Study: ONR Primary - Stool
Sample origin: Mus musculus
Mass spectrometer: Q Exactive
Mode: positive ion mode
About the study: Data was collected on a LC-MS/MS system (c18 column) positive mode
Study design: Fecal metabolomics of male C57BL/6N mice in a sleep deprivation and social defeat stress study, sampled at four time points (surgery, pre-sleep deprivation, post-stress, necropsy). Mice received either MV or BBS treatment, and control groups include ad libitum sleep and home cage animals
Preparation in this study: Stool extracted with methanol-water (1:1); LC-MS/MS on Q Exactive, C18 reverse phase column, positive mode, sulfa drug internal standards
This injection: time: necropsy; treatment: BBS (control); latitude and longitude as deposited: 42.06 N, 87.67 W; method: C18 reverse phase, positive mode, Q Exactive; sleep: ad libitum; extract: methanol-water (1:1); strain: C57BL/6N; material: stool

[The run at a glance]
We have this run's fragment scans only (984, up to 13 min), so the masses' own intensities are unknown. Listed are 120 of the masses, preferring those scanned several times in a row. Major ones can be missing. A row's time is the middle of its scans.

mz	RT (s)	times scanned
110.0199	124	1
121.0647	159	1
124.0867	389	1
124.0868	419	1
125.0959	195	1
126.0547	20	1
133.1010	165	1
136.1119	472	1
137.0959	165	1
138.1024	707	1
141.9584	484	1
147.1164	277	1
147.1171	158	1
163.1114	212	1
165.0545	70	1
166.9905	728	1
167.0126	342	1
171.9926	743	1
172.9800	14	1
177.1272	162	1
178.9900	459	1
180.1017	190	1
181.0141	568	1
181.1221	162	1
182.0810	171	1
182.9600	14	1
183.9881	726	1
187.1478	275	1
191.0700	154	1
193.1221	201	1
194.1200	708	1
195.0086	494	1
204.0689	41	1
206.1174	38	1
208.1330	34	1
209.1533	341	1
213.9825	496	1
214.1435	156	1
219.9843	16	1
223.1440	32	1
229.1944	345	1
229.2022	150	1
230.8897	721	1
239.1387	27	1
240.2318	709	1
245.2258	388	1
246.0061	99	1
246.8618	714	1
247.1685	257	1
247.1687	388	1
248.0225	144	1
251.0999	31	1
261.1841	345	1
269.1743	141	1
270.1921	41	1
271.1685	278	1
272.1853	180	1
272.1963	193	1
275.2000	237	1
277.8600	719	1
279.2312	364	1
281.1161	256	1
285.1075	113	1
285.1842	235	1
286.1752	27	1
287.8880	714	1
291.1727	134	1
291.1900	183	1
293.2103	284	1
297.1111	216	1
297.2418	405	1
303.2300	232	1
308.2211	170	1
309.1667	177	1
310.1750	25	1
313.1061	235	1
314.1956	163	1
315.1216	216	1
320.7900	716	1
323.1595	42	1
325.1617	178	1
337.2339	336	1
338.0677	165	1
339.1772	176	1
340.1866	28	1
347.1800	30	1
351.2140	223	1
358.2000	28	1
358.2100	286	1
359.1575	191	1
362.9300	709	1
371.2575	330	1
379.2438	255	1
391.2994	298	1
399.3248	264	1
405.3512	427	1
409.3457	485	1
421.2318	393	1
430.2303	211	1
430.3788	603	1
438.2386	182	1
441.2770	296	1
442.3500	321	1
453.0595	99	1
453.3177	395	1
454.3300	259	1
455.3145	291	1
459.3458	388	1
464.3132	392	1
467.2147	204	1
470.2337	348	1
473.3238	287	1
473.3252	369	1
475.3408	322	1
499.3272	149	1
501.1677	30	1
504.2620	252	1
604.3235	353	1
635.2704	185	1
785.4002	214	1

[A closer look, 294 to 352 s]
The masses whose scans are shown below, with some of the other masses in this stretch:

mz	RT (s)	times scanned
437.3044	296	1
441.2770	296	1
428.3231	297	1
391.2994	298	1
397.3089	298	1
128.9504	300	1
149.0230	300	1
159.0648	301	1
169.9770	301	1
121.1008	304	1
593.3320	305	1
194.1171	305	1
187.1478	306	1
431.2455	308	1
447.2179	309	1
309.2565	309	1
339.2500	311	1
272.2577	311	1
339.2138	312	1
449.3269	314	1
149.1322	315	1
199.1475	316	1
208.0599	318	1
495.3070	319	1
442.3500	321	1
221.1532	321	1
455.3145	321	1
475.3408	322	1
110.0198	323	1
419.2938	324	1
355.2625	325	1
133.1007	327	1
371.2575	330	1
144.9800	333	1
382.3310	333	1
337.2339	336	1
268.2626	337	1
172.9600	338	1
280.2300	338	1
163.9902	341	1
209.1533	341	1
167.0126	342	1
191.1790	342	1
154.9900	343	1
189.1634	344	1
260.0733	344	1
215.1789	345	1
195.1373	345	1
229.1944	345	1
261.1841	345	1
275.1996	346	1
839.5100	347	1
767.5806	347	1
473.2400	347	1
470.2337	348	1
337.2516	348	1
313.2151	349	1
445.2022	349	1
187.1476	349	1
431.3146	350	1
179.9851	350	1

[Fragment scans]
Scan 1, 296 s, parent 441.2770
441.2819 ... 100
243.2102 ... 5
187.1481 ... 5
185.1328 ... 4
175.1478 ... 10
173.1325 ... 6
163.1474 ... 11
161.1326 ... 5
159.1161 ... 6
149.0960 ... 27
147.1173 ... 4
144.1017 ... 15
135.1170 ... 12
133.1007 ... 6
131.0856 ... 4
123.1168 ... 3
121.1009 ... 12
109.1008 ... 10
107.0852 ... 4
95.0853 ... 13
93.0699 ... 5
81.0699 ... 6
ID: Tentative formulas, best first: C23H41N2O4S+, score 0.59. Top candidate: [M+H]+ of C23H40N2O4S. If C23H41N2O4S+: peaks explained: 243.2102 C18H27+, 187.1481 C14H19+, 185.1328 C14H17+, 175.1478 C13H19+, 173.1325 C13H17+, 163.1474 C12H19+, 161.1326 C12H17+, 159.1161 C12H15+, 149.0960 C10H13O+, 147.1173 C11H15+, 144.1017 C7H14NO2+, 135.1170 C10H15+, 133.1007 C10H13+, 131.0856 C10H11+, 123.1168 C9H15+, 121.1009 C9H13+, 109.1008 C8H13+, 107.0852 C8H11+, 95.0853 C7H11+, 93.0699 C7H9+, 81.0699 C6H9+. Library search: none.

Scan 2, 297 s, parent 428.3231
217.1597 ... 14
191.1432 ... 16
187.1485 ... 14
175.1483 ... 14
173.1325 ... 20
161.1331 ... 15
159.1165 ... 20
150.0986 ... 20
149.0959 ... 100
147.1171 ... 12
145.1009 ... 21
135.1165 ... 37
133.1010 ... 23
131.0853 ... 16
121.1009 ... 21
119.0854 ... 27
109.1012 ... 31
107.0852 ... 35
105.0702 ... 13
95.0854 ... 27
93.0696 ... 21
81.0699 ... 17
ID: Best ion formula, uncertain: C28H43O3+. What was isolated is the M+1 isotope of that ion.

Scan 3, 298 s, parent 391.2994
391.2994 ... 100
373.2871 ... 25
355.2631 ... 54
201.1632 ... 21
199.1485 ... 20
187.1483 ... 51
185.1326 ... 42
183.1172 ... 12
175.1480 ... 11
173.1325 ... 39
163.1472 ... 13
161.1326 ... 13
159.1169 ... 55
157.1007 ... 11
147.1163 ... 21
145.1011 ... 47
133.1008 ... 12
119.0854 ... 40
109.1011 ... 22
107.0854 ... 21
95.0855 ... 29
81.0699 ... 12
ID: Best ion formula, uncertain: C28H39O+.
Peak formulas, by exact mass:
81.0699 C6H9+
95.0855 C7H11+
107.0854 C8H11+
109.1011 C8H13+
119.0854 C9H11+
133.1008 C10H13+
145.1011 C11H13+
147.1163 C11H15+
157.1007 C12H13+
159.1169 C12H15+
161.1326 C12H17+
163.1472 C12H19+
173.1325 C13H17+
175.1480 C13H19+
183.1172 C14H15+
185.1326 C14H17+
187.1483 C14H19+
199.1485 C15H19+
201.1632 C15H21+
373.2871 C28H37+ (H2O lost)
391.2994 C28H39O+ precursor

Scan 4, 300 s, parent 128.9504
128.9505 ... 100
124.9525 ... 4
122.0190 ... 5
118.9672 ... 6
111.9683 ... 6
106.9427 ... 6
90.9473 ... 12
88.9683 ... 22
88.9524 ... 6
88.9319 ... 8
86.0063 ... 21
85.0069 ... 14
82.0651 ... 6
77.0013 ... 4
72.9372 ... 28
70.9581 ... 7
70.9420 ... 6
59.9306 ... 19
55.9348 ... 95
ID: Reads as inorganic or metal-containing ion.

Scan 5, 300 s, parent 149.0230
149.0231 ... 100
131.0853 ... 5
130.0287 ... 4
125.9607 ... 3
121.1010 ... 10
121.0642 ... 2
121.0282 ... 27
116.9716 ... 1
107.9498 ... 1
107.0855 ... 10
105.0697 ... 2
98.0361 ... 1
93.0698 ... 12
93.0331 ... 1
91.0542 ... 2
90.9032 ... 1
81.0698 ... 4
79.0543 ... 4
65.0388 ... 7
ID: Composition C8H5O3+; not identified further.

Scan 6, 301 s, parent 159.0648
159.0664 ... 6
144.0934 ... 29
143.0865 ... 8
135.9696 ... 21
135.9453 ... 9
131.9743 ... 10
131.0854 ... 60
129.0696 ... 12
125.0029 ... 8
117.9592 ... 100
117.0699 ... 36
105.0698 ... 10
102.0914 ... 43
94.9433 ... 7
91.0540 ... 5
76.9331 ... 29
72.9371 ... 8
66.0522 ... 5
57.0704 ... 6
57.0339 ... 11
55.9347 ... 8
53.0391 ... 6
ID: Reads as inorganic or metal-containing ion. This scan alone may not settle the call.

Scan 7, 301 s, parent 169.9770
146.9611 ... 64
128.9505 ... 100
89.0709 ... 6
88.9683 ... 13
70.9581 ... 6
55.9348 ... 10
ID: Reads as inorganic or metal-containing ion.

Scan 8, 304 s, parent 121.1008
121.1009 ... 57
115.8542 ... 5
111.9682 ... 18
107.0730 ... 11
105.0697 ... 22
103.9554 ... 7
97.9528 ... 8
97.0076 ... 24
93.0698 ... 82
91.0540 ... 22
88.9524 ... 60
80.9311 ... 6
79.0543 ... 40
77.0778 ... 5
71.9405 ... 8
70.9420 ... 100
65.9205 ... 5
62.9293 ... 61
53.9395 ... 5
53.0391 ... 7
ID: Composition C9H13+; not identified further. May be an in-source fragment. Much of the strong signal is not assigned to this ion.

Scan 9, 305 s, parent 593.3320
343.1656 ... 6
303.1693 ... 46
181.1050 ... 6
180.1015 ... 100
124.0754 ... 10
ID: [M+H]+ of C33H44N4O6; best candidate, uncertain: Urobilinogen, CCC1=C(C)C(Cc2[nH]c(Cc3[nH]c(CC4NC(=O)C(C)=C4CC)c(C)c3CCC(=O)O)c(CCC(=O)O)c2C)NC1=O. Class: Tetrapyrroles and derivatives.
Chance of each structure for C33H44N4O6 [M+H]+:
Urobilinogen, CCC1=C(C)C(Cc2[nH]c(Cc3[nH]c(CC4NC(=O)C(C)=C4CC)c(C)c3CCC(=O)O)c(CCC(=O)O)c2C)NC1=O (0.69)
CCC1=C(C)C(Cc2[nH]c(Cc3[nH]c(CC4NC(=O)C(CC)=C4C)c(C)c3CCC(=O)O)c(CCC(=O)O)c2C)NC1=O (0.06)
something else (0.25)
Peak formulas, by exact mass:
124.0754 C7H10NO+
180.1015 C10H14NO2+
303.1693 C17H23N2O3+
343.1656 C19H23N2O4+

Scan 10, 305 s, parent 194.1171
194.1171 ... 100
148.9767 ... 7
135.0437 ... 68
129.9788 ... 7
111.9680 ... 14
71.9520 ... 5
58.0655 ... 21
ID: [M]+ of C11H16NO2; a weak lead is (4-carboxyphenyl)methyl-trimethylazanium, C[N+](C)(C)Cc1ccc(C(=O)O)cc1 or something close to it.
Chance of each structure for C11H16NO2 [M]+:
(4-carboxyphenyl)methyl-trimethylazanium, C[N+](C)(C)Cc1ccc(C(=O)O)cc1 (0.49)
(3-carboxyphenyl)methyl-trimethylazanium, C[N+](C)(C)Cc1cccc(C(=O)O)c1 (0.06)
something else (0.45)
Peak formulas, by exact mass:
58.0655 C3H8N+
135.0437 C8H7O2+ (C3H9N lost)
194.1171 C11H16NO2+ precursor

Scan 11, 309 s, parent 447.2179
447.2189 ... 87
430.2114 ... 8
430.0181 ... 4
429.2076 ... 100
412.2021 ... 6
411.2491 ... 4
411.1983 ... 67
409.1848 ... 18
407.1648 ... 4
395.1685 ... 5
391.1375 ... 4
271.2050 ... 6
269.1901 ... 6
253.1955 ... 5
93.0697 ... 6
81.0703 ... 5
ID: Precursor loses H2O to 429.2076, 2 H2O to 411.1983. By mass alone: 93.0697 C7H9+, 81.0703 C6H9+. Tentative formulas, best first: C25H35O5S+, score 0.14; C23H29F2N4O3+, score 0.11. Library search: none.

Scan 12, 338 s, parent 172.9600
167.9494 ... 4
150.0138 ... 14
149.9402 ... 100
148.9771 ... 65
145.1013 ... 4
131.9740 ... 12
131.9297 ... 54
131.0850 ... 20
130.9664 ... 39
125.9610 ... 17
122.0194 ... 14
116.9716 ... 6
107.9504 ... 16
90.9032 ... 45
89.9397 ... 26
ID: Reads as inorganic or metal-containing ion.

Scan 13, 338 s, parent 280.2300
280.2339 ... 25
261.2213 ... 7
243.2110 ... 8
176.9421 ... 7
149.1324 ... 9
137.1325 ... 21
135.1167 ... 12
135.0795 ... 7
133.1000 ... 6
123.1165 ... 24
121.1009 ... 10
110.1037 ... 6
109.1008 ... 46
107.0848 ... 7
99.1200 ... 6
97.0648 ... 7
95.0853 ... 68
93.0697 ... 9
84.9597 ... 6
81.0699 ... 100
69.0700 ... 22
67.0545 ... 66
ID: By mass alone: 69.0700 C5H9+, 67.0545 C5H7+. No formula scored well. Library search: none.

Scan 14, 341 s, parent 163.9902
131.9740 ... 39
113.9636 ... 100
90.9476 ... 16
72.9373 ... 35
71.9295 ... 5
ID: Reads as inorganic or metal-containing ion.

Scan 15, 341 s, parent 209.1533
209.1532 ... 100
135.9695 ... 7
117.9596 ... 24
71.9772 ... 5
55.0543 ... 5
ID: Composition C13H21O2+; not identified further. This scan alone may not settle the call.

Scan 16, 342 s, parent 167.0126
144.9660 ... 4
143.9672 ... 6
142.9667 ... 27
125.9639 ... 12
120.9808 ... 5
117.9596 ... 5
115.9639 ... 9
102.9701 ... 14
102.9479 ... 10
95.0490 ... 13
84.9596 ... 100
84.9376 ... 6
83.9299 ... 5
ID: Reads as inorganic or metal-containing ion.

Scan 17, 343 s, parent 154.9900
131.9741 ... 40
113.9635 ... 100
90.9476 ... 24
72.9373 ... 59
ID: Reads as inorganic or metal-containing ion.

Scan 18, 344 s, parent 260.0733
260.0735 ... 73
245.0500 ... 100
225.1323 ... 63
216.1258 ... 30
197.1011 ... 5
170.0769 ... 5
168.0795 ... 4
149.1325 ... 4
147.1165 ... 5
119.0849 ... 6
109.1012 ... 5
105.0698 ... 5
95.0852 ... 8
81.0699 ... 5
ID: Best ion formula, uncertain: C14H14NO2S+.
Peak formulas, by exact mass:
81.0699 C6H9+
105.0698 C8H9+
119.0849 C9H11+
245.0500 C13H11NO2S+•
260.0735 C14H14NO2S+ precursor

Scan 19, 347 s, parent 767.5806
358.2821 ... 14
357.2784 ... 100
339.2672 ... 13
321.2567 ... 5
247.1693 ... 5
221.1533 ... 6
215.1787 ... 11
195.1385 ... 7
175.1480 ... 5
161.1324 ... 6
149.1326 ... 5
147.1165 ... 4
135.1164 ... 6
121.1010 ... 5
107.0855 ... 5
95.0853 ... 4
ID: [M+H]+ of C48H78O7; a weak lead is CC(CCC(=O)OC1CCC2(C)C(CCC3C2CC(O)C2(C)C(C(C)CCC(=O)O)CCC32)C1)C1CCC2C3CCC4CC(O)CCC4(C)C3CC(O)C12C or something close to it. Class: Steroids and steroid derivatives.
Peak formulas, by exact mass:
95.0853 C7H11+
107.0855 C8H11+
121.1010 C9H13+
135.1164 C10H15+
147.1165 C11H15+
149.1326 C11H17+
161.1324 C12H17+
175.1480 C13H19+
195.1385 C12H19O2+
215.1787 C16H23+
221.1533 C14H21O2+
247.1693 C16H23O2+
321.2567 C24H33+
339.2672 C24H35O+
357.2784 C24H37O2+

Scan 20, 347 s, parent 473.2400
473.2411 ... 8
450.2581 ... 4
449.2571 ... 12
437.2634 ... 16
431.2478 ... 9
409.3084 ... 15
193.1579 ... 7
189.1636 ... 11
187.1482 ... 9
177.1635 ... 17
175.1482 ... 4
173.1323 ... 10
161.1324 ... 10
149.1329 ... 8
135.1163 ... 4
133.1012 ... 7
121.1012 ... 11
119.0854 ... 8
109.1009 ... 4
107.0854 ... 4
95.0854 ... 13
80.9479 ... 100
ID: Precursor loses HCl to 437.2634. By mass alone: 173.1323 C13H17+, 161.1324 C12H17+, 149.1329 C11H17+, 133.1012 C10H13+, 121.1012 C9H13+, 119.0854 C9H11+, 95.0854 C7H11+. No formula scored well. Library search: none.

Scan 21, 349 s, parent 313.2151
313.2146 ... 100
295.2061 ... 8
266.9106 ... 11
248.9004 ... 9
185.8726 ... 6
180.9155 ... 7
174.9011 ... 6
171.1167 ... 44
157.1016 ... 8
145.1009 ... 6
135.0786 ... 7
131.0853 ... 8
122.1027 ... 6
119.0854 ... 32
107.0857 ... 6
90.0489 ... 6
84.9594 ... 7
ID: Likely formula C21H28O2 ([M+H]+, ion C21H29O2+).
Chance of each structure for C21H28O2 [M+H]+:
dydrogesterone, CC(=O)C1CCC2C3C=CC4=CC(=O)CCC4(C)C3CCC12C (0.34)
C#CC1(O)CCC2C3CCC4=CC(O)C=CC4(C)C3CCC21C (0.15)
COC1=CC2=CCC3C(CCC4(C)C(=O)C5CC5C34)C2(C)CC1 (0.06)
something else (0.45)
Peak formulas, by exact mass:
107.0857 C8H11+
119.0854 C9H11+
131.0853 C10H11+
145.1009 C11H13+
157.1016 C12H13+
171.1167 C13H15+
295.2061 C21H27O+ (H2O lost)
313.2146 C21H29O2+ precursor

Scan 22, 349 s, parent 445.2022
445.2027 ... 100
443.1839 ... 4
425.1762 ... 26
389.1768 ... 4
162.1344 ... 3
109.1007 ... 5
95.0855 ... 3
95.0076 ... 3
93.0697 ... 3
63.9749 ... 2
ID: By mass alone: 109.1007 C8H13+, 95.0855 C7H11+, 93.0697 C7H9+. Tentative formulas, best first: C29H25N4O+, score 0.14. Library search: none.

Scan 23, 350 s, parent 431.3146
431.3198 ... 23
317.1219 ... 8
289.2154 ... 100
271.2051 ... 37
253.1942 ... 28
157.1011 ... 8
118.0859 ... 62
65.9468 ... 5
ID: Likely formula C27H42O4 ([M+H]+, ion C27H43O4+).
Chance of each structure for C27H42O4 [M+H]+:
1beta-Hydroxycrabbogenin, C=C1CCC2(OC1)OC1CC3C4CCC5CC(O)CC(O)C5(C)C4CCC3(C)C1C2C (0.15)
something else (0.85)
Peak formulas, by exact mass:
157.1011 C12H13+
253.1942 C19H25+
271.2051 C19H27O+
289.2154 C19H29O2+
431.3198 C27H43O4+ precursor

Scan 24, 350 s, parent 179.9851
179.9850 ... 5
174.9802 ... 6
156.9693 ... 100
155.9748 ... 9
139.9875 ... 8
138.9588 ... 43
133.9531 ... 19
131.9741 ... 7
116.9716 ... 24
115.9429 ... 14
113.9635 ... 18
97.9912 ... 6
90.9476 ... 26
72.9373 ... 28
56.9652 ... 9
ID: Likely iron adduct ion: FeC5H6N3O+.

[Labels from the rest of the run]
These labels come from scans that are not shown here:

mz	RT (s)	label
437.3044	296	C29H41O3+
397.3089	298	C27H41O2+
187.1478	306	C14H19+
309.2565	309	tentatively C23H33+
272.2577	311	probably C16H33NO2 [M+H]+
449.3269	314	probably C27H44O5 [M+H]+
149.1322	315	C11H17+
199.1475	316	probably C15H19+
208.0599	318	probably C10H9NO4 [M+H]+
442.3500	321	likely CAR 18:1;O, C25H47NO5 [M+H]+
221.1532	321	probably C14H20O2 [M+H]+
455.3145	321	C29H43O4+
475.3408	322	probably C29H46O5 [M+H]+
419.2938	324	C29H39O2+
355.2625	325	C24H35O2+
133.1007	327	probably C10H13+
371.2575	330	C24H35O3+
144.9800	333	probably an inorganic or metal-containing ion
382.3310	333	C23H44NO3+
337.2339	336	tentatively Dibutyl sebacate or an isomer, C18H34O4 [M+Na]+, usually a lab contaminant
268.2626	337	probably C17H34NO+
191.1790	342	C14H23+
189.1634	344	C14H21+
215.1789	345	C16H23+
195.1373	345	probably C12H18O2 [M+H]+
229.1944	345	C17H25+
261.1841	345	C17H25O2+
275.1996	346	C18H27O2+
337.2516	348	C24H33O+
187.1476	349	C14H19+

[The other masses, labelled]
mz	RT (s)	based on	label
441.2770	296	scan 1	unknown
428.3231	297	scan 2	perhaps an isotope peak of C28H43O3+
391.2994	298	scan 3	tentatively C28H39O+
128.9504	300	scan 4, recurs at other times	probably an inorganic or metal-containing ion (perhaps background, or a peak's tail)
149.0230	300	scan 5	probably C8H5O3+
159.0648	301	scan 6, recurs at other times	probably an inorganic or metal-containing ion (perhaps background, or a peak's tail)
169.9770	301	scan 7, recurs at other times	probably an inorganic or metal-containing ion (perhaps background, or a peak's tail)
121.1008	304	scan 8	probably C9H13+ (the spectrum may be mixed)
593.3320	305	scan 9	tentatively Urobilinogen, C33H44N4O6 [M+H]+
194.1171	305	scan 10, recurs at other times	tentatively (4-carboxyphenyl)methyl-trimethylazanium or an isomer, C11H16NO2 [M]+, usually a lab contaminant (perhaps background, or a peak's tail)
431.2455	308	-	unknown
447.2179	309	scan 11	unknown
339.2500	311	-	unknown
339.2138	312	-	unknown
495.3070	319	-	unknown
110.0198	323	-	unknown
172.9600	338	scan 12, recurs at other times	probably an inorganic or metal-containing ion (perhaps background, or a peak's tail)
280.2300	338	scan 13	unknown
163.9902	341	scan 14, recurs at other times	probably an inorganic or metal-containing ion (perhaps background, or a peak's tail)
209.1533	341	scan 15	probably C13H21O2+
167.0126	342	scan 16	probably an inorganic or metal-containing ion
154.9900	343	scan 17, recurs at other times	probably an inorganic or metal-containing ion (perhaps background, or a peak's tail)
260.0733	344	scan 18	tentatively C14H14NO2S+
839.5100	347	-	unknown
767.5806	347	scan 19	tentatively CC(CCC(=O)OC1CCC2(C)C(CCC3C2CC(O)C2(C)C(C(C)CCC(=O)O)CCC32)C1)C1CCC2C3CCC4CC(O)CCC4(C)C3CC(O)C12C or an isomer, C48H78O7 [M+H]+
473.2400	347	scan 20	unknown
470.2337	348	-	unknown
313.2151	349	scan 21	probably C21H28O2 [M+H]+
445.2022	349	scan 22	unknown
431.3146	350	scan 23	probably C27H42O4 [M+H]+
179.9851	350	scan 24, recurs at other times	probably an iron adduct ion (perhaps background, or a peak's tail)